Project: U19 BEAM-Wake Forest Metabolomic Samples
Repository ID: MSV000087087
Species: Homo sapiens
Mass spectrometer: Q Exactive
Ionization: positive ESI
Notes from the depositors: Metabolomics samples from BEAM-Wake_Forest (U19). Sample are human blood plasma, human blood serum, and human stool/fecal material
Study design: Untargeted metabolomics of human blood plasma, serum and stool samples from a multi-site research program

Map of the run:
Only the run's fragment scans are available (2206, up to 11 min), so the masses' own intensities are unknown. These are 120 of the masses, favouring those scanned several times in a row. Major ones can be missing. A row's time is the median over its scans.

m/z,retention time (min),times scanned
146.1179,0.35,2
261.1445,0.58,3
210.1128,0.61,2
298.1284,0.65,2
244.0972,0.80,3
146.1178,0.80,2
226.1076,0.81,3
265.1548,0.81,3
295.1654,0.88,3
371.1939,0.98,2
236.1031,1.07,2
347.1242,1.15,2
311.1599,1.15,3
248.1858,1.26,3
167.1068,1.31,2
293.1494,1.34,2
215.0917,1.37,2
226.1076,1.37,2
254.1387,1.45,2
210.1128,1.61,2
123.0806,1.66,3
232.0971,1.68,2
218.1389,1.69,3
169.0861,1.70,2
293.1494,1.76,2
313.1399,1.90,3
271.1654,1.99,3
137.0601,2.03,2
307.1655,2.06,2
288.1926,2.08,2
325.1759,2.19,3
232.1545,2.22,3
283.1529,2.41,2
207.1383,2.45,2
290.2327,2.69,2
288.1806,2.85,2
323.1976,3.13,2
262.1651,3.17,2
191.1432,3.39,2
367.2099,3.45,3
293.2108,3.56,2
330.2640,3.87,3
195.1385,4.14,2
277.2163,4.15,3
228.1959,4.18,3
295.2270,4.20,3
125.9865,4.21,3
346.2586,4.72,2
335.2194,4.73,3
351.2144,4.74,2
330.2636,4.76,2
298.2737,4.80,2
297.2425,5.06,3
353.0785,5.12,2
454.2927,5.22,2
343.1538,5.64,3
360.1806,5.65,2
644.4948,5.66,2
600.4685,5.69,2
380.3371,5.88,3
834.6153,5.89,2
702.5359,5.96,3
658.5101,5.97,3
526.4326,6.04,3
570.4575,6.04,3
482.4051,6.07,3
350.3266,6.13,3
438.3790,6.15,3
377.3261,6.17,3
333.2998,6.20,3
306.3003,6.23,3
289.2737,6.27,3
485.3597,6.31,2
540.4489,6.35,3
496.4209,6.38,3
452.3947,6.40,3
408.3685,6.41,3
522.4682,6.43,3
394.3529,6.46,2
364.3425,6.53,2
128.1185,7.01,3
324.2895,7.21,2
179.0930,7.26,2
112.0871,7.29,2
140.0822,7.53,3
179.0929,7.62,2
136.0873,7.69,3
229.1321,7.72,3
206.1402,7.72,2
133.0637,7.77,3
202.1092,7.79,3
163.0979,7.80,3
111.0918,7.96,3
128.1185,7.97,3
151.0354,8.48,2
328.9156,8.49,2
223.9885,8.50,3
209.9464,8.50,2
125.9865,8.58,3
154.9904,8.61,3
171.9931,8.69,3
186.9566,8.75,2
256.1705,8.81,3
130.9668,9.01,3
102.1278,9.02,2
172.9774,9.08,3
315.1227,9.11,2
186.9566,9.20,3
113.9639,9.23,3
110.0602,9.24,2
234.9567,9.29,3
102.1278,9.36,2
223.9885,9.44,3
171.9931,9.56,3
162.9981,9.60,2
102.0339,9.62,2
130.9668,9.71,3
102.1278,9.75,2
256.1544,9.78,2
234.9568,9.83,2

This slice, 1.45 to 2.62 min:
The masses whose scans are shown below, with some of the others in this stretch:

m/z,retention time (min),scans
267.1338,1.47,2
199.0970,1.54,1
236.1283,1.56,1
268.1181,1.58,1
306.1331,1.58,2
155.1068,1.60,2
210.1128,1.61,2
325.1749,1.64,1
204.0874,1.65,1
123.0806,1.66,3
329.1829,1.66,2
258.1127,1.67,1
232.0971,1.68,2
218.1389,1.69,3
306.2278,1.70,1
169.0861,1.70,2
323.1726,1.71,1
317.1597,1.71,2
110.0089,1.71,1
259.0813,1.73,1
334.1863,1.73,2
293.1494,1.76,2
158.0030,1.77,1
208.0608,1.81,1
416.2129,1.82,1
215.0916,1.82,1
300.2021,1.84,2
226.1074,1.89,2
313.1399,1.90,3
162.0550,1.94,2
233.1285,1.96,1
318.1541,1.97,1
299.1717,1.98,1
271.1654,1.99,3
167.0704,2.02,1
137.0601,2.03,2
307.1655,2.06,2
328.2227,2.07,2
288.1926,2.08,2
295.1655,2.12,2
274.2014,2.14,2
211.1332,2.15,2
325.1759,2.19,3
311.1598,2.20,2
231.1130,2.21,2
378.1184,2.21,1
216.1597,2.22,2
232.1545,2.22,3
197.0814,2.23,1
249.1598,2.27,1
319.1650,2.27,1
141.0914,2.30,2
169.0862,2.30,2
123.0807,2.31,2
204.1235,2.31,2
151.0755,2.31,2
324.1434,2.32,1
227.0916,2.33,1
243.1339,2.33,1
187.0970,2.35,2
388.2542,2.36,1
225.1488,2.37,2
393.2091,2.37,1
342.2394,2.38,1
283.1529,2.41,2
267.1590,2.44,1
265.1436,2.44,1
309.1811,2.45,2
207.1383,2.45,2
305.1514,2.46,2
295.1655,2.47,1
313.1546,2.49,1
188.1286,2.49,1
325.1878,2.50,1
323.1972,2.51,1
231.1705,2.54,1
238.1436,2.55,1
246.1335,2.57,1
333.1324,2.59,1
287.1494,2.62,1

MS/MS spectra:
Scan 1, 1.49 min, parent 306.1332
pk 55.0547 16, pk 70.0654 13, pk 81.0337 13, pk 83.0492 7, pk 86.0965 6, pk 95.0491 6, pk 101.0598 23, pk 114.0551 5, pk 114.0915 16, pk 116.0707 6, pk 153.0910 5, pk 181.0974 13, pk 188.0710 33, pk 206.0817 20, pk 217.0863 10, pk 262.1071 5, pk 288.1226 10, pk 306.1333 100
Tentative composition C16H20NO5+. Confidence 0.82.
Peak assignments:
- 306.1333 = C16H20NO5+ precursor
- 288.1226 = C16H18NO4+
- 262.1071 = C14H16NO4+
- 217.0863 = C13H13O3+
- 206.0817 = C11H12NO3+
- 188.0710 = C11H10NO2+
- 153.0910 = C9H13O2+
- 116.0707 = C5H10NO2+
- 114.0915 = C6H12NO+
- 114.0551 = C5H8NO2+
- 101.0598 = C5H9O2+
- 95.0491 = C6H7O+
- 86.0965 = C5H12N+
- 83.0492 = C5H7O+
- 81.0337 = C5H5O+
- 70.0654 = C4H8N+
- 55.0547 = C4H7+

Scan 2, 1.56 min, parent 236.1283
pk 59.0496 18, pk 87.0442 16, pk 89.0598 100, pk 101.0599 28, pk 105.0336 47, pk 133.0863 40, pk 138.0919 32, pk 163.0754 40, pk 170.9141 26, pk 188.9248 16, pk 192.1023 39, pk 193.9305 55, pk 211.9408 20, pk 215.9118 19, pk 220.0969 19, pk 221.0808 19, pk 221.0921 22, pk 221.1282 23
Tentative composition C13H18NO3+. Confidence 0.82.
Peak assignments:
- 220.0969 = C12H14NO3+
- 192.1023 = C11H14NO2+
- 163.0754 = C10H11O2+
- 138.0919 = C8H12NO+
- 105.0336 = C7H5O+
- 101.0599 = C5H9O2+
- 87.0442 = C4H7O2+
- 59.0496 = C3H7O+

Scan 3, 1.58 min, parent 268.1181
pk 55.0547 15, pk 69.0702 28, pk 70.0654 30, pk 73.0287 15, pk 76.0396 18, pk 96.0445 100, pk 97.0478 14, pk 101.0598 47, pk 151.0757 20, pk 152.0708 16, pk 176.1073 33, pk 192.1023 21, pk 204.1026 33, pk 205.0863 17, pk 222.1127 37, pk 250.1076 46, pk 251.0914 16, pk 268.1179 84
Composition C13H18NO5+; not identified further. A better scan would help confirm this. Confidence 0.97.
Peak assignments:
- 268.1179 = C13H18NO5+ precursor
- 251.0914 = C13H15O5+
- 250.1076 = C13H16NO4+
- 222.1127 = C12H16NO3+
- 205.0863 = C12H13O3+
- 204.1026 = C12H14NO2+
- 192.1023 = C11H14NO2+
- 176.1073 = C11H14NO+
- 152.0708 = C8H10NO2+
- 151.0757 = C9H11O2+
- 101.0598 = C5H9O2+
- 96.0445 = C5H6NO+
- 76.0396 = C2H6NO2+
- 73.0287 = C3H5O2+
- 70.0654 = C4H8N+
- 69.0702 = C5H9+
- 55.0547 = C4H7+

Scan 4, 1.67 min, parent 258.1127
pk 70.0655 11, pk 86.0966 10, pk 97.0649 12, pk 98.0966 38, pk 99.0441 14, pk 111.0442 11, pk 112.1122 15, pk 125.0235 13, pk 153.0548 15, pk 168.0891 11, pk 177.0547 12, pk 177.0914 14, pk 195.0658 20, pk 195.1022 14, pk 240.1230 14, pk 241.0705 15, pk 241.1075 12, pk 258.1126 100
Tentative composition C15H16NO3+. Confidence 0.59.
Peak assignments:
- 258.1126 = C15H16NO3+ precursor
- 177.0914 = C11H13O2+
- 177.0547 = C10H9O3+
- 153.0548 = C8H9O3+
- 125.0235 = C6H5O3+
- 111.0442 = C6H7O2+
- 99.0441 = C5H7O2+
- 97.0649 = C6H9O+
- 70.0655 = C4H8N+

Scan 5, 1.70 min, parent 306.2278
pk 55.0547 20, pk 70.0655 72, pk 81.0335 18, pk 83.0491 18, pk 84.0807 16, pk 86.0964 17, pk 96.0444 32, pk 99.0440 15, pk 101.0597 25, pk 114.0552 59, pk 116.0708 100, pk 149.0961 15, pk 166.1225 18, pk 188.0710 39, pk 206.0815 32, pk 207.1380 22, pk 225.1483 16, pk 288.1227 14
Tentative composition C15H32NO5+. A better scan would help confirm this. Confidence 0.87.
Peak assignments:
- 225.1483 = C13H21O3+
- 207.1380 = C13H19O2+
- 166.1225 = C10H16NO+
- 149.0961 = C10H13O+
- 101.0597 = C5H9O2+
- 99.0440 = C5H7O2+
- 83.0491 = C5H7O+
- 81.0335 = C5H5O+
- 55.0547 = C4H7+

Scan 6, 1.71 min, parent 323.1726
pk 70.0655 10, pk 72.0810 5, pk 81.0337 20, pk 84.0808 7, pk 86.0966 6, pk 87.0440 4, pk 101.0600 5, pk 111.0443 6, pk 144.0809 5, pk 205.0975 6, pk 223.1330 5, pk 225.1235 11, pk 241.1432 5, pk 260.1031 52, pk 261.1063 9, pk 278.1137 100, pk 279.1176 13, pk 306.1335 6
Small ions: 111.0443 C6H7O2+, 86.0966 C5H12N+, 84.0808 C5H10N+, 81.0337 C5H5O+, 72.0810 C4H10N+, 70.0655 C4H8N+. Formula: undetermined. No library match.

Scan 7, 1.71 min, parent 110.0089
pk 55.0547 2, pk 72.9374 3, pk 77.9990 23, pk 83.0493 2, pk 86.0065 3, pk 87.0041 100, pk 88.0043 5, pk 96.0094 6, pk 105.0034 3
Likely magnesium adduct ion: MgC3H4NO2+. Confidence 0.94.

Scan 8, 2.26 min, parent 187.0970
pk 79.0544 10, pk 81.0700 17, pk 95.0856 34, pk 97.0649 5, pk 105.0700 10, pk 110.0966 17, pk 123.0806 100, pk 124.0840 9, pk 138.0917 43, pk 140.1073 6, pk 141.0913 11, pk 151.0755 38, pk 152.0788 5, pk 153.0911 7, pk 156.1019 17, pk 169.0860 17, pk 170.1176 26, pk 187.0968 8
Likely formula C9H14O4 ([M+H]+, ion C9H15O4+). Confidence 0.93.
Peak assignments:
- 187.0968 = C9H15O4+ precursor
- 169.0860 = C9H13O3+
- 151.0755 = C9H11O2+
- 141.0913 = C8H13O2+
- 123.0806 = C8H11O+
- 105.0700 = C8H9+
- 97.0649 = C6H9O+
- 95.0856 = C7H11+
- 81.0700 = C6H9+
- 79.0544 = C6H7+

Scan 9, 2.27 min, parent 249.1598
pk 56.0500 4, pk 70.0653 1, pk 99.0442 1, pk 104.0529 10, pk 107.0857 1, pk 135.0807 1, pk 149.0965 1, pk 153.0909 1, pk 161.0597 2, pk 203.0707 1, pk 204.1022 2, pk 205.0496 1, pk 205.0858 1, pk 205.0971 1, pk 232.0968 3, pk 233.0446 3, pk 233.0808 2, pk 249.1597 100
Tentative composition C14H21N2O2+. A better scan would help confirm this. Confidence 0.73.
Peak assignments:
- 249.1597 = C14H21N2O2+ precursor
- 205.0971 = C11H13N2O2+
- 204.1022 = C12H14NO2+
- 161.0597 = C10H9O2+
- 153.0909 = C9H13O2+
- 149.0965 = C10H13O+
- 135.0807 = C9H11O+
- 107.0857 = C8H11+
- 99.0442 = C5H7O2+
- 70.0653 = C4H8N+
- 56.0500 = C3H6N+

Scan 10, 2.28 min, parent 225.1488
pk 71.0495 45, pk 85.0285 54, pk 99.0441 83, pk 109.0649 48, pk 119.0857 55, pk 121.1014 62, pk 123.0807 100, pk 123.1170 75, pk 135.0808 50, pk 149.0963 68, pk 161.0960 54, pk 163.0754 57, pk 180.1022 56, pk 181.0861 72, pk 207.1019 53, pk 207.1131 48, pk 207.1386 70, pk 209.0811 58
Likely formula C13H20O3 ([M+H]+, ion C13H21O3+). Confidence 0.97.
Peak assignments:
- 207.1386 = C13H19O2+
- 181.0861 = C10H13O3+
- 163.0754 = C10H11O2+
- 161.0960 = C11H13O+
- 149.0963 = C10H13O+
- 135.0808 = C9H11O+
- 123.1170 = C9H15+
- 123.0807 = C8H11O+
- 121.1014 = C9H13+
- 119.0857 = C9H11+
- 109.0649 = C7H9O+
- 99.0441 = C5H7O2+
- 85.0285 = C4H5O2+
- 71.0495 = C4H7O+

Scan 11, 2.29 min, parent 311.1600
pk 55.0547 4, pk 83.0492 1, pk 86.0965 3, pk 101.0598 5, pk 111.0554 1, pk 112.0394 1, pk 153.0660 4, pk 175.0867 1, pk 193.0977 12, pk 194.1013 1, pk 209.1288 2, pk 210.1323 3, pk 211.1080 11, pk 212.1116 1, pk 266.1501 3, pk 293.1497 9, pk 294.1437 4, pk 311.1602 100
Tentative composition C15H23N2O5+. Confidence 0.68.
Peak assignments:
- 311.1602 = C15H23N2O5+ precursor
- 293.1497 = C15H21N2O4+
- 211.1080 = C10H15N2O3+
- 209.1288 = C11H17N2O2+
- 193.0977 = C10H13N2O2+
- 175.0867 = C10H11N2O+
- 153.0660 = C7H9N2O2+
- 112.0394 = C5H6NO2+
- 111.0554 = C5H7N2O+
- 101.0598 = C5H9O2+
- 86.0965 = C5H12N+
- 83.0492 = C5H7O+
- 55.0547 = C4H7+
Possible structures for C15H22N2O5 [M+H]+ (probability):
- 5-[[3-(4-carboxybutoxy)-2-pyridinyl]amino]pentanoic acid, O=C(O)CCCCNc1ncccc1OCCCCC(=O)O, p=31%
- O=C(O)CCCCN(CCCCC(=O)O)c1ncccc1O (in silico), p=3%
- other, p=66%

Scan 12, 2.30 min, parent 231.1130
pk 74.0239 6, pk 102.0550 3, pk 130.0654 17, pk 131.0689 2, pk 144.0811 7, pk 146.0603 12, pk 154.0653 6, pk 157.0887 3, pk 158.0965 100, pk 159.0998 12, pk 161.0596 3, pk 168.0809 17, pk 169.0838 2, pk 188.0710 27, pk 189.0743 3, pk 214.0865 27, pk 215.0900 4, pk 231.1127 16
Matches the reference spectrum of Tetrahydroharman-3-carboxylic acid. Formula C13H14N2O2, ion [M+H]+, structure CC1NC(C(=O)O)Cc2c1[nH]c1ccccc21. Isomers are not excluded. Belongs to Alkaloids and derivatives > Harmala alkaloids.
Peak assignments:
- 231.1127 = C13H15N2O2+ precursor
- 214.0865 = C13H12NO2+
- 188.0710 = C11H10NO2+
- 168.0809 = C12H10N+
- 158.0965 = C11H12N+
- 154.0653 = C11H8N+
- 146.0603 = C9H8NO+
- 144.0811 = C10H10N+
- 130.0654 = C9H8N+ indolylmethyl (quinolinium)
- 102.0550 = C4H8NO2+
- 74.0239 = C2H4NO2+

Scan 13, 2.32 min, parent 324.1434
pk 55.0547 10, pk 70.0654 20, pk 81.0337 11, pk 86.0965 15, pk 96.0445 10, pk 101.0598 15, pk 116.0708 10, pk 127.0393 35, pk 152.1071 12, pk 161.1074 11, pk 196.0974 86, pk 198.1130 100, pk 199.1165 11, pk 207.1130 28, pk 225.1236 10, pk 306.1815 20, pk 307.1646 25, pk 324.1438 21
Likely formula C16H21NO6 ([M+H]+, ion C16H22NO6+). Confidence 0.84.
Peak assignments:
- 324.1438 = C16H22NO6+ precursor
- 198.1130 = C10H16NO3+
- 196.0974 = C10H14NO3+
- 152.1071 = C9H14NO+
- 127.0393 = C6H7O3+
- 116.0708 = C5H10NO2+
- 101.0598 = C5H9O2+
- 96.0445 = C5H6NO+
- 86.0965 = C5H12N+
- 81.0337 = C5H5O+
- 70.0654 = C4H8N+
- 55.0547 = C4H7+

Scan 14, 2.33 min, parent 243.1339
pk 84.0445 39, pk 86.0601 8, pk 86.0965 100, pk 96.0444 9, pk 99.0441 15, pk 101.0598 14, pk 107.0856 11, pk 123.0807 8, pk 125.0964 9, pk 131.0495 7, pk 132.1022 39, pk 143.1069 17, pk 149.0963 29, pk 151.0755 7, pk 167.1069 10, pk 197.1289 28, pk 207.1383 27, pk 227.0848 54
Likely formula C11H18N2O4 ([M+H]+, ion C11H19N2O4+). Confidence 0.88. Likely class: Carboxylic acids and derivatives.
Peak assignments:
- 197.1289 = C10H17N2O2+
- 167.1069 = C10H15O2+
- 151.0755 = C9H11O2+
- 149.0963 = C10H13O+
- 143.1069 = C8H15O2+
- 132.1022 = C6H14NO2+
- 131.0495 = C9H7O+
- 125.0964 = C8H13O+
- 123.0807 = C8H11O+
- 107.0856 = C8H11+
- 101.0598 = C5H9O2+
- 99.0441 = C5H7O2+
- 96.0444 = C5H6NO+
- 86.0965 = C5H12N+
- 86.0601 = C4H8NO+
- 84.0445 = C4H6NO+
Possible structures for C11H18N2O4 [M+H]+ (probability):
- Pyroglutamylleucine, CC(C)CC(NC(=O)C1CCC(=O)N1)C(=O)O, p=13%
- CC(C)CC1NC(=O)C(CCC(=O)O)NC1=O, p=3%
- other, p=84%

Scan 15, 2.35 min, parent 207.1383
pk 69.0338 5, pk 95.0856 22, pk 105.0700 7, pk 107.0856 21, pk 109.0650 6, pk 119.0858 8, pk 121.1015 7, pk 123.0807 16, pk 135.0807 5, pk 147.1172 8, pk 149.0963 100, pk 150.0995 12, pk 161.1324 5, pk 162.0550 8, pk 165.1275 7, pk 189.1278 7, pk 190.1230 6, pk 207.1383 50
Composition C13H19O2+; not identified further. Confidence 1.00.
Peak assignments:
- 207.1383 = C13H19O2+ precursor
- 189.1278 = C13H17O+
- 165.1275 = C11H17O+
- 161.1324 = C12H17+
- 149.0963 = C10H13O+
- 147.1172 = C11H15+
- 135.0807 = C9H11O+
- 123.0807 = C8H11O+
- 121.1015 = C9H13+
- 119.0858 = C9H11+
- 109.0650 = C7H9O+
- 107.0856 = C8H11+
- 105.0700 = C8H9+
- 95.0856 = C7H11+
- 69.0338 = C4H5O+

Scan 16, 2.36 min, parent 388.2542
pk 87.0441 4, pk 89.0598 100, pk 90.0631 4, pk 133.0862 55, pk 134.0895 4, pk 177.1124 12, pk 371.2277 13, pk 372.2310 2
[M+NH4]+ of C16H34O9, probably Octaethylene glycol, OCCOCCOCCOCCOCCOCCOCCOCCO. Confidence 0.75. Likely class: Organooxygen compounds.
Peak assignments:
- 371.2277 = C16H35O9+
- 177.1124 = C8H17O4+ (piece *CCOCCOCCOCCO)
- 133.0862 = C6H13O3+ (piece *CCOCCOCCO)
- 89.0598 = C4H9O2+ (piece *CCOCCO)
- 87.0441 = C4H7O2+
Possible structures for C16H34O9 [M+NH4]+ (probability):
- Octaethylene glycol, OCCOCCOCCOCCOCCOCCOCCOCCO, p=75%
- other, p=25%

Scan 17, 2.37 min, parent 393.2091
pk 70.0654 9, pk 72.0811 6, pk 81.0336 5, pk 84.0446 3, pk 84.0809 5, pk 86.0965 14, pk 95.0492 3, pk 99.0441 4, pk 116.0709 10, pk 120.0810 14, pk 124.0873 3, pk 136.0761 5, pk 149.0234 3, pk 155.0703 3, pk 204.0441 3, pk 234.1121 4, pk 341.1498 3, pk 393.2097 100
Elutes with scan 16, and together they fit one molecule, C16H34O9, as [M+NH4]+ there and [M+Na]+ here. Without that clue: Candidate ion formulas, none certain: C14H29N6O7+ 0.55. The first would be C14H28N6O7 as [M+H]+. Assuming C14H29N6O7+: assigned ions: 155.0703 C8H11O3+, 149.0234 C8H5O3+, 136.0761 C8H10NO+, 124.0873 C6H10N3+, 120.0810 C8H10N+, 116.0709 C5H10NO2+, 99.0441 C5H7O2+, 95.0492 C6H7O+, 86.0965 C5H12N+, 84.0809 C5H10N+, 84.0446 C4H6NO+, 81.0336 C5H5O+, 72.0811 C4H10N+, 70.0654 C4H8N+. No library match.

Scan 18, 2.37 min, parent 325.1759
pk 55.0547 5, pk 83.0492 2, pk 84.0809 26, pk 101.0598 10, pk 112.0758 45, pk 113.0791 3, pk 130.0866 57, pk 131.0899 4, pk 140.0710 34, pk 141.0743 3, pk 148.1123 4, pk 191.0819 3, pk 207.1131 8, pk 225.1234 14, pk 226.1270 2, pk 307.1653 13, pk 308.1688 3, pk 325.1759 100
Tentative composition C16H25N2O5+. Confidence 0.63.
Peak assignments:
- 325.1759 = C16H25N2O5+ precursor
- 307.1653 = C16H23N2O4+
- 225.1234 = C11H17N2O3+
- 207.1131 = C11H15N2O2+
- 191.0819 = C10H11N2O2+
- 148.1123 = C10H14N+
- 140.0710 = C7H10NO2+
- 130.0866 = C6H12NO2+
- 112.0758 = C6H10NO+
- 101.0598 = C5H9O2+
- 84.0809 = C5H10N+
- 55.0547 = C4H7+

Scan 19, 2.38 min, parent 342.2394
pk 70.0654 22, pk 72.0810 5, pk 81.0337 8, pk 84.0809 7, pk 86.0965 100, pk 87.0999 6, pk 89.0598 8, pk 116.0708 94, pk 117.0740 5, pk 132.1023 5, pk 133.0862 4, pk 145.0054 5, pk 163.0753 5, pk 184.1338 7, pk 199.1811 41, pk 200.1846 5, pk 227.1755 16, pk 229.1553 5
[M+H]+ of C17H31N3O4; a weak lead is Ile-Ile-Pro, CCC(C)C(N)C(=O)NC(C(=O)N1CCCC1C(=O)O)C(C)CC or something close to it. Confidence 0.52. Likely class: Carboxylic acids and derivatives.
Peak assignments:
- 229.1553 = C11H21N2O3+
- 227.1755 = C12H23N2O2+
- 199.1811 = C11H23N2O+
- 184.1338 = C10H18NO2+
- 163.0753 = C10H11O2+
- 132.1023 = C6H14NO2+
- 116.0708 = C5H10NO2+
- 86.0965 = C5H12N+
- 84.0809 = C5H10N+
- 81.0337 = C5H5O+
- 72.0810 = C4H10N+
- 70.0654 = C4H8N+
Possible structures for C17H31N3O4 [M+H]+ (probability):
- Ile-Ile-Pro, CCC(C)C(N)C(=O)NC(C(=O)N1CCCC1C(=O)O)C(C)CC, p=25%
- Ile-Leu-Pro, CCC(C)C(N)C(=O)NC(CC(C)C)C(=O)N1CCCC1C(=O)O, p=8%
- Leu-Ile-Pro, CCC(C)C(NC(=O)C(N)CC(C)C)C(=O)N1CCCC1C(=O)O, p=5%
- Leu-Leu-Pro, CC(C)CC(N)C(=O)NC(CC(C)C)C(=O)N1CCCC1C(=O)O, p=5%
- other, p=57%

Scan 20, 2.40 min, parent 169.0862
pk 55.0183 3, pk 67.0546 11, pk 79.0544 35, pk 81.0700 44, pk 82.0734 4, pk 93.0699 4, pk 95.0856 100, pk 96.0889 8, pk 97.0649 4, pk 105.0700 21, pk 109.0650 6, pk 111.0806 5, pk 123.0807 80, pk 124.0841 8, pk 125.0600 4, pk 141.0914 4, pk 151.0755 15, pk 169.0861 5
Elutes with scan 8, and together they fit one molecule, C9H14O4, as [M+H]+ there and [M+H-H2O]+ here. That would make the ion C9H13O3+.
Peak assignments:
- 169.0861 = C9H13O3+ precursor
- 151.0755 = C9H11O2+
- 125.0600 = C7H9O2+
- 123.0807 = C8H11O+
- 111.0806 = C7H11O+
- 109.0650 = C7H9O+
- 105.0700 = C8H9+
- 95.0856 = C7H11+
- 81.0700 = C6H9+
- 79.0544 = C6H7+
- 67.0546 = C5H7+

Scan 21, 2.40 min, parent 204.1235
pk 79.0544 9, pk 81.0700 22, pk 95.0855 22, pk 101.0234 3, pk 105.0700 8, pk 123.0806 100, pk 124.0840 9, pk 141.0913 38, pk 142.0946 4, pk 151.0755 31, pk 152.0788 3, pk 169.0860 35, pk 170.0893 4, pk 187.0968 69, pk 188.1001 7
Comes out with scan 8, and together they fit one molecule, C9H14O4, as [M+H]+ there and [M+NH4]+ here. The ion is then C9H18NO4+.
Peak assignments:
- 187.0968 = C9H15O4+
- 169.0860 = C9H13O3+
- 151.0755 = C9H11O2+
- 141.0913 = C8H13O2+
- 123.0806 = C8H11O+
- 105.0700 = C8H9+
- 95.0855 = C7H11+
- 81.0700 = C6H9+
- 79.0544 = C6H7+

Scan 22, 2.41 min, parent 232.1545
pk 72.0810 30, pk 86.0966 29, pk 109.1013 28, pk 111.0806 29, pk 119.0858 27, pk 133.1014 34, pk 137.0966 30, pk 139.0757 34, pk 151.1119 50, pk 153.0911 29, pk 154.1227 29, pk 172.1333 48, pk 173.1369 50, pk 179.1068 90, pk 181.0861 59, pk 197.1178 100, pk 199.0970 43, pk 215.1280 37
Composition C11H22NO4+; not identified further. Confidence 1.00.
Peak assignments:
- 215.1280 = C11H19O4+
- 197.1178 = C11H17O3+
- 179.1068 = C11H15O2+
- 172.1333 = C9H18NO2+
- 154.1227 = C9H16NO+
- 153.0911 = C9H13O2+
- 151.1119 = C10H15O+
- 139.0757 = C8H11O2+
- 137.0966 = C9H13O+
- 133.1014 = C10H13+
- 119.0858 = C9H11+
- 111.0806 = C7H11O+
- 109.1013 = C8H13+

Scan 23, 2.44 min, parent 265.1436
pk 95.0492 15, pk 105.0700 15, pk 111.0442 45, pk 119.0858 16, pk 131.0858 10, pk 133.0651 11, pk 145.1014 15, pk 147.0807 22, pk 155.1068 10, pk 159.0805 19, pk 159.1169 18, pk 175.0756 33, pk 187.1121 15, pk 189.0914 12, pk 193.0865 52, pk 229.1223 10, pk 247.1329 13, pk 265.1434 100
Composition C15H21O4+; not identified further. Confidence 1.00.
Peak assignments:
- 265.1434 = C15H21O4+ precursor
- 247.1329 = C15H19O3+
- 229.1223 = C15H17O2+
- 193.0865 = C11H13O3+
- 189.0914 = C12H13O2+
- 187.1121 = C13H15O+
- 175.0756 = C11H11O2+
- 159.1169 = C12H15+
- 159.0805 = C11H11O+
- 155.1068 = C9H15O2+
- 147.0807 = C10H11O+
- 145.1014 = C11H13+
- 133.0651 = C9H9O+
- 131.0858 = C10H11+
- 119.0858 = C9H11+
- 111.0442 = C6H7O2+
- 105.0700 = C8H9+
- 95.0492 = C6H7O+

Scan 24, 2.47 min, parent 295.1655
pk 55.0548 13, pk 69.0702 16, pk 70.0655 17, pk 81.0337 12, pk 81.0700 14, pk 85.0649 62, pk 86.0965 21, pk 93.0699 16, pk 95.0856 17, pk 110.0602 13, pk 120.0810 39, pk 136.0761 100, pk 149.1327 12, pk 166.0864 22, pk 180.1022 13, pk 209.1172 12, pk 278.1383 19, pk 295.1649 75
Likely formula C15H22N2O4 ([M+H]+, ion C15H23N2O4+). Confidence 0.82.
Peak assignments:
- 295.1649 = C15H23N2O4+ precursor
- 278.1383 = C15H20NO4+
- 209.1172 = C12H17O3+
- 180.1022 = C10H14NO2+
- 166.0864 = C9H12NO2+
- 149.1327 = C11H17+
- 136.0761 = C8H10NO+
- 120.0810 = C8H10N+
- 110.0602 = C6H8NO+
- 95.0856 = C7H11+
- 93.0699 = C7H9+
- 86.0965 = C5H12N+
- 85.0649 = C5H9O+
- 81.0700 = C6H9+
- 81.0337 = C5H5O+
- 70.0655 = C4H8N+
- 69.0702 = C5H9+
- 55.0548 = C4H7+

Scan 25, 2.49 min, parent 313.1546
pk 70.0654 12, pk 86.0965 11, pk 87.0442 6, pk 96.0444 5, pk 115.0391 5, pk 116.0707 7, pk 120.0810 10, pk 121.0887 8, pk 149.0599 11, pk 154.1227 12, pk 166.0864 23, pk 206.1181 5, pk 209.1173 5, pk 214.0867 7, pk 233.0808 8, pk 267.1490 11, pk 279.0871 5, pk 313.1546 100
[M+H]+ of C18H20N2O3; a weak lead is Phe-Phe, NC(Cc1ccccc1)C(=O)NC(Cc1ccccc1)C(=O)O or something close to it. Confidence 0.63.
Peak assignments:
- 313.1546 = C18H21N2O3+ precursor
- 267.1490 = C17H19N2O+
- 214.0867 = C13H12NO2+
- 209.1173 = C12H17O3+
- 206.1181 = C12H16NO2+
- 166.0864 = C9H12NO2+
- 154.1227 = C9H16NO+
- 149.0599 = C9H9O2+
- 121.0887 = C8H11N+•
- 120.0810 = C8H10N+
- 116.0707 = C5H10NO2+
- 115.0391 = C5H7O3+
- 96.0444 = C5H6NO+
- 87.0442 = C4H7O2+
- 86.0965 = C5H12N+
- 70.0654 = C4H8N+

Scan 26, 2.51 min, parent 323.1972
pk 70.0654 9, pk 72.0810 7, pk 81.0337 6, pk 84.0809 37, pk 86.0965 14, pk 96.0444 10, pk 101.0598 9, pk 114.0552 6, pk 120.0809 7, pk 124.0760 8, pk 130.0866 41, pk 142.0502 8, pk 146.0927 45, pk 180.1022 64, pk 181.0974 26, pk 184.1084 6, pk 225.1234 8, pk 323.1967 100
Tentative composition C17H27N2O4+. Confidence 0.60.
Peak assignments:
- 323.1967 = C17H27N2O4+ precursor
- 225.1234 = C11H17N2O3+
- 181.0974 = C9H13N2O2+
- 180.1022 = C10H14NO2+
- 142.0502 = C6H8NO3+
- 130.0866 = C6H12NO2+
- 124.0760 = C7H10NO+
- 120.0809 = C8H10N+
- 114.0552 = C5H8NO2+
- 101.0598 = C5H9O2+
- 96.0444 = C5H6NO+
- 86.0965 = C5H12N+
- 84.0809 = C5H10N+
- 81.0337 = C5H5O+
- 72.0810 = C4H10N+
- 70.0654 = C4H8N+

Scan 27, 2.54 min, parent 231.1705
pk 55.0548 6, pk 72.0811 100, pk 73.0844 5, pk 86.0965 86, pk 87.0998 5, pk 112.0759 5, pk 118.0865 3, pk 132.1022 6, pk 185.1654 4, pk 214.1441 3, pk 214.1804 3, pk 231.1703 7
Likely formula C11H22N2O3 ([M+H]+, ion C11H23N2O3+). Confidence 0.98. Likely class: Carboxylic acids and derivatives.
Peak assignments:
- 231.1703 = C11H23N2O3+ precursor
- 132.1022 = C6H14NO2+
- 112.0759 = C6H10NO+
- 86.0965 = C5H12N+
- 72.0811 = C4H10N+
- 55.0548 = C4H7+
Possible structures for C11H22N2O3 [M+H]+ (probability):
- Valylleucine, CC(C)CC(NC(=O)C(N)C(C)C)C(=O)O, p=17%
- ValylIsoleucine, CCC(C)C(NC(=O)C(N)C(C)C)C(=O)O, p=11%
- other, p=72%

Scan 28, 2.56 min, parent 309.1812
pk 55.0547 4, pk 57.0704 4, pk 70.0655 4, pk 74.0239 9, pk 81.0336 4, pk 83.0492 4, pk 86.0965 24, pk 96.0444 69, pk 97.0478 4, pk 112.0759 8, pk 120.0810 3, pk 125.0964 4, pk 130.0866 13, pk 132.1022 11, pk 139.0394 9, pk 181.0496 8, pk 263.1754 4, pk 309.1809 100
Tentative composition C16H25N2O4+. Confidence 0.71. Likely class: Carboxylic acids and derivatives.
Peak assignments:
- 309.1809 = C16H25N2O4+ precursor
- 263.1754 = C15H23N2O2+
- 181.0496 = C9H9O4+
- 139.0394 = C7H7O3+
- 132.1022 = C6H14NO2+
- 130.0866 = C6H12NO2+
- 125.0964 = C8H13O+
- 120.0810 = C8H10N+
- 112.0759 = C6H10NO+
- 96.0444 = C5H6NO+
- 86.0965 = C5H12N+
- 83.0492 = C5H7O+
- 81.0336 = C5H5O+
- 74.0239 = C2H4NO2+
- 70.0655 = C4H8N+
- 57.0704 = C4H9+
- 55.0547 = C4H7+

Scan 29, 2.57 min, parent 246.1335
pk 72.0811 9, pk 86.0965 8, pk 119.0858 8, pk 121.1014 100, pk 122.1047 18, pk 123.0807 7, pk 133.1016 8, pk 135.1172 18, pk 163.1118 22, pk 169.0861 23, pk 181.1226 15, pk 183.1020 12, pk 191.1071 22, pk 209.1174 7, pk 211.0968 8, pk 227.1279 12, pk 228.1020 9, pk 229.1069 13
Likely formula C11H16O5 ([M+NH4]+, ion C11H20NO5+). Confidence 0.90.
Peak assignments:
- 229.1069 = C11H17O5+
- 211.0968 = C11H15O4+
- 183.1020 = C10H15O3+
- 169.0861 = C9H13O3+
- 135.1172 = C10H15+
- 133.1016 = C10H13+
- 123.0807 = C8H11O+
- 121.1014 = C9H13+
- 119.0858 = C9H11+

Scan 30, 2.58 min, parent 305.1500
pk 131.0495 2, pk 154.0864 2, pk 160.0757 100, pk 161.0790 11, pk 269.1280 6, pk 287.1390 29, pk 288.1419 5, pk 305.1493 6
Likely formula C16H20N2O4 ([M+H]+, ion C16H21N2O4+). Confidence 1.00. Likely class: Indoles and derivatives.
Peak assignments:
- 305.1493 = C16H21N2O4+ precursor
- 287.1390 = C16H19N2O3+
- 269.1280 = C16H17N2O2+
- 160.0757 = C10H10NO+
Possible structures for C16H20N2O4 [M+H]+ (probability):
- O=C(O)CCCCC(=O)NCCc1c[nH]c2ccc(O)cc12 (in silico), p=20%
- other, p=80%

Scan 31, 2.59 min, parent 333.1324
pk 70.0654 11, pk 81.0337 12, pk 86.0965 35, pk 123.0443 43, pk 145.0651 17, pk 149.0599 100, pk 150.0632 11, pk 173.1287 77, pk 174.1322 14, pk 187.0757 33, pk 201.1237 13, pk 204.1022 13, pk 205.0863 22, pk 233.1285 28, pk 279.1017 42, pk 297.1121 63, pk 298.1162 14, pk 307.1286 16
Mass differences fit 2 H2O to 297.1121, 3 H2O to 279.1017, C6H10O4 to 187.0757. Small ions: 173.1287 C8H17N2O2+, 123.0443 C7H7O2+, 86.0965 C5H12N+, 81.0337 C5H5O+, 70.0654 C4H8N+. Possible markers: 86.0965 (leucine or isoleucine immonium). Formula: undetermined. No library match.

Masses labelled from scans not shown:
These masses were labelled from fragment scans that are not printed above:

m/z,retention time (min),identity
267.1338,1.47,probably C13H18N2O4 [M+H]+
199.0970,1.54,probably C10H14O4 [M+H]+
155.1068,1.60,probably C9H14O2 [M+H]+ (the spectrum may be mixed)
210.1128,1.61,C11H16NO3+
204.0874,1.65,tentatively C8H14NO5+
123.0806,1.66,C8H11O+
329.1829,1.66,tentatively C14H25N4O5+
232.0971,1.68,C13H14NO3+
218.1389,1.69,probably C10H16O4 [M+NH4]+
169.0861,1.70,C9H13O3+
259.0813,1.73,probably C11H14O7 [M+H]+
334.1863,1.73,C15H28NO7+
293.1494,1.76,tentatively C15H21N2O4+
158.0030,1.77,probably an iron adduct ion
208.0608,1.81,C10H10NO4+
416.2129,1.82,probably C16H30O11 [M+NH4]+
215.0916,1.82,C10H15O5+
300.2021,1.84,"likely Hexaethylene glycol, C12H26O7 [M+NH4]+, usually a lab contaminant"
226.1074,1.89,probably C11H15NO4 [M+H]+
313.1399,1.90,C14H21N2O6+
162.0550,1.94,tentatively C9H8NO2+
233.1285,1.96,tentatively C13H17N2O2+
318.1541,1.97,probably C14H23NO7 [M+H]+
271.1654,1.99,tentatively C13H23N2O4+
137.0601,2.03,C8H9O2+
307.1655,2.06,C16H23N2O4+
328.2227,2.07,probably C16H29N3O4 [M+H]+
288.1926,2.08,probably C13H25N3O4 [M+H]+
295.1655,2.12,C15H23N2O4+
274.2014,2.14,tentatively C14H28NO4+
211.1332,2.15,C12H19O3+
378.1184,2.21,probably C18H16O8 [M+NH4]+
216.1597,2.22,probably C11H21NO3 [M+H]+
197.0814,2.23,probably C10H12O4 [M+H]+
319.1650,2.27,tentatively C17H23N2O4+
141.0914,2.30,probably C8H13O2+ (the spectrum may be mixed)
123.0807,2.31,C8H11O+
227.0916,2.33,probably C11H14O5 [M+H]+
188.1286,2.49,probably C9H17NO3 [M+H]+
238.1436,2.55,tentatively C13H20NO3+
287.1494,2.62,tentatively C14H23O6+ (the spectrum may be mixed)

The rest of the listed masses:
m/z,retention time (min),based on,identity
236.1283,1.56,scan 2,tentatively C13H18NO3+
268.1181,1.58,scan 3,probably C13H18NO5+
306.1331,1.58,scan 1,tentatively C16H20NO5+
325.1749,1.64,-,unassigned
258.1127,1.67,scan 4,tentatively C15H16NO3+
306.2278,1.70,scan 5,tentatively C15H32NO5+
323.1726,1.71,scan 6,unassigned
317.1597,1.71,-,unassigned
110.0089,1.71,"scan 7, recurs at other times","probably a magnesium adduct ion (perhaps background, or a peak's tail)"
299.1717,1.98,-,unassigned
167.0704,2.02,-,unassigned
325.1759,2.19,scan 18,tentatively C16H25N2O5+
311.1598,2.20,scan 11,tentatively C15H23N2O5+
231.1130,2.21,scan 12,"putatively Tetrahydroharman-3-carboxylic acid, C13H14N2O2 [M+H]+"
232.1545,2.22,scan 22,C11H22NO4+
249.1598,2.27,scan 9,tentatively C14H21N2O2+
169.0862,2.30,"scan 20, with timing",probably [M+H-H2O]+ of the molecule that gives 187.0970 (C9H14O4)
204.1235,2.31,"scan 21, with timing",probably [M+NH4]+ of the molecule that gives 187.0970 (C9H14O4)
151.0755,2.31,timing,probably [M+H-2H2O]+ of the molecule that gives 187.0970 (C9H14O4)
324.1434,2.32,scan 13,probably C16H21NO6 [M+H]+
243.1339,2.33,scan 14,probably C11H18N2O4 [M+H]+
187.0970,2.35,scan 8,probably C9H14O4 [M+H]+
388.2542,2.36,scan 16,"likely Octaethylene glycol, C16H34O9 [M+NH4]+, usually a lab contaminant"
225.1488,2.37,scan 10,probably C13H20O3 [M+H]+
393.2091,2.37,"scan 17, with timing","probably [M+Na]+ of the molecule that gives 388.2542 (likely Octaethylene glycol), usually a lab contaminant"
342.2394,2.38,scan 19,"tentatively Ile-Ile-Pro or an isomer, C17H31N3O4 [M+H]+"
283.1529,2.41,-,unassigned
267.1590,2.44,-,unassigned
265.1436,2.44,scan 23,C15H21O4+
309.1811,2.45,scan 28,tentatively C16H25N2O4+
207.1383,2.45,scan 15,C13H19O2+
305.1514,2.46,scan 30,probably C16H20N2O4 [M+H]+
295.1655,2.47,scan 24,probably C15H22N2O4 [M+H]+
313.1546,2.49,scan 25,"tentatively Phe-Phe or an isomer, C18H20N2O3 [M+H]+"
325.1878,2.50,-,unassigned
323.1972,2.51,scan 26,tentatively C17H27N2O4+
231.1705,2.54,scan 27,probably C11H22N2O3 [M+H]+
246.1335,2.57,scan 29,probably C11H16O5 [M+NH4]+
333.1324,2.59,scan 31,unassigned

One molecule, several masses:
- At 2.35 min, 4 masses probably come from one molecule, C9H14O4: 187.0970 [M+H]+, 204.1235 [M+NH4]+, 169.0862 [M+H-H2O]+ and 151.0755 [M+H-2H2O]+.
- At 2.36 min, 2 masses probably come from one molecule, likely Octaethylene glycol (C16H34O9), usually a lab contaminant: 388.2542 [M+NH4]+ and 393.2091 [M+Na]+.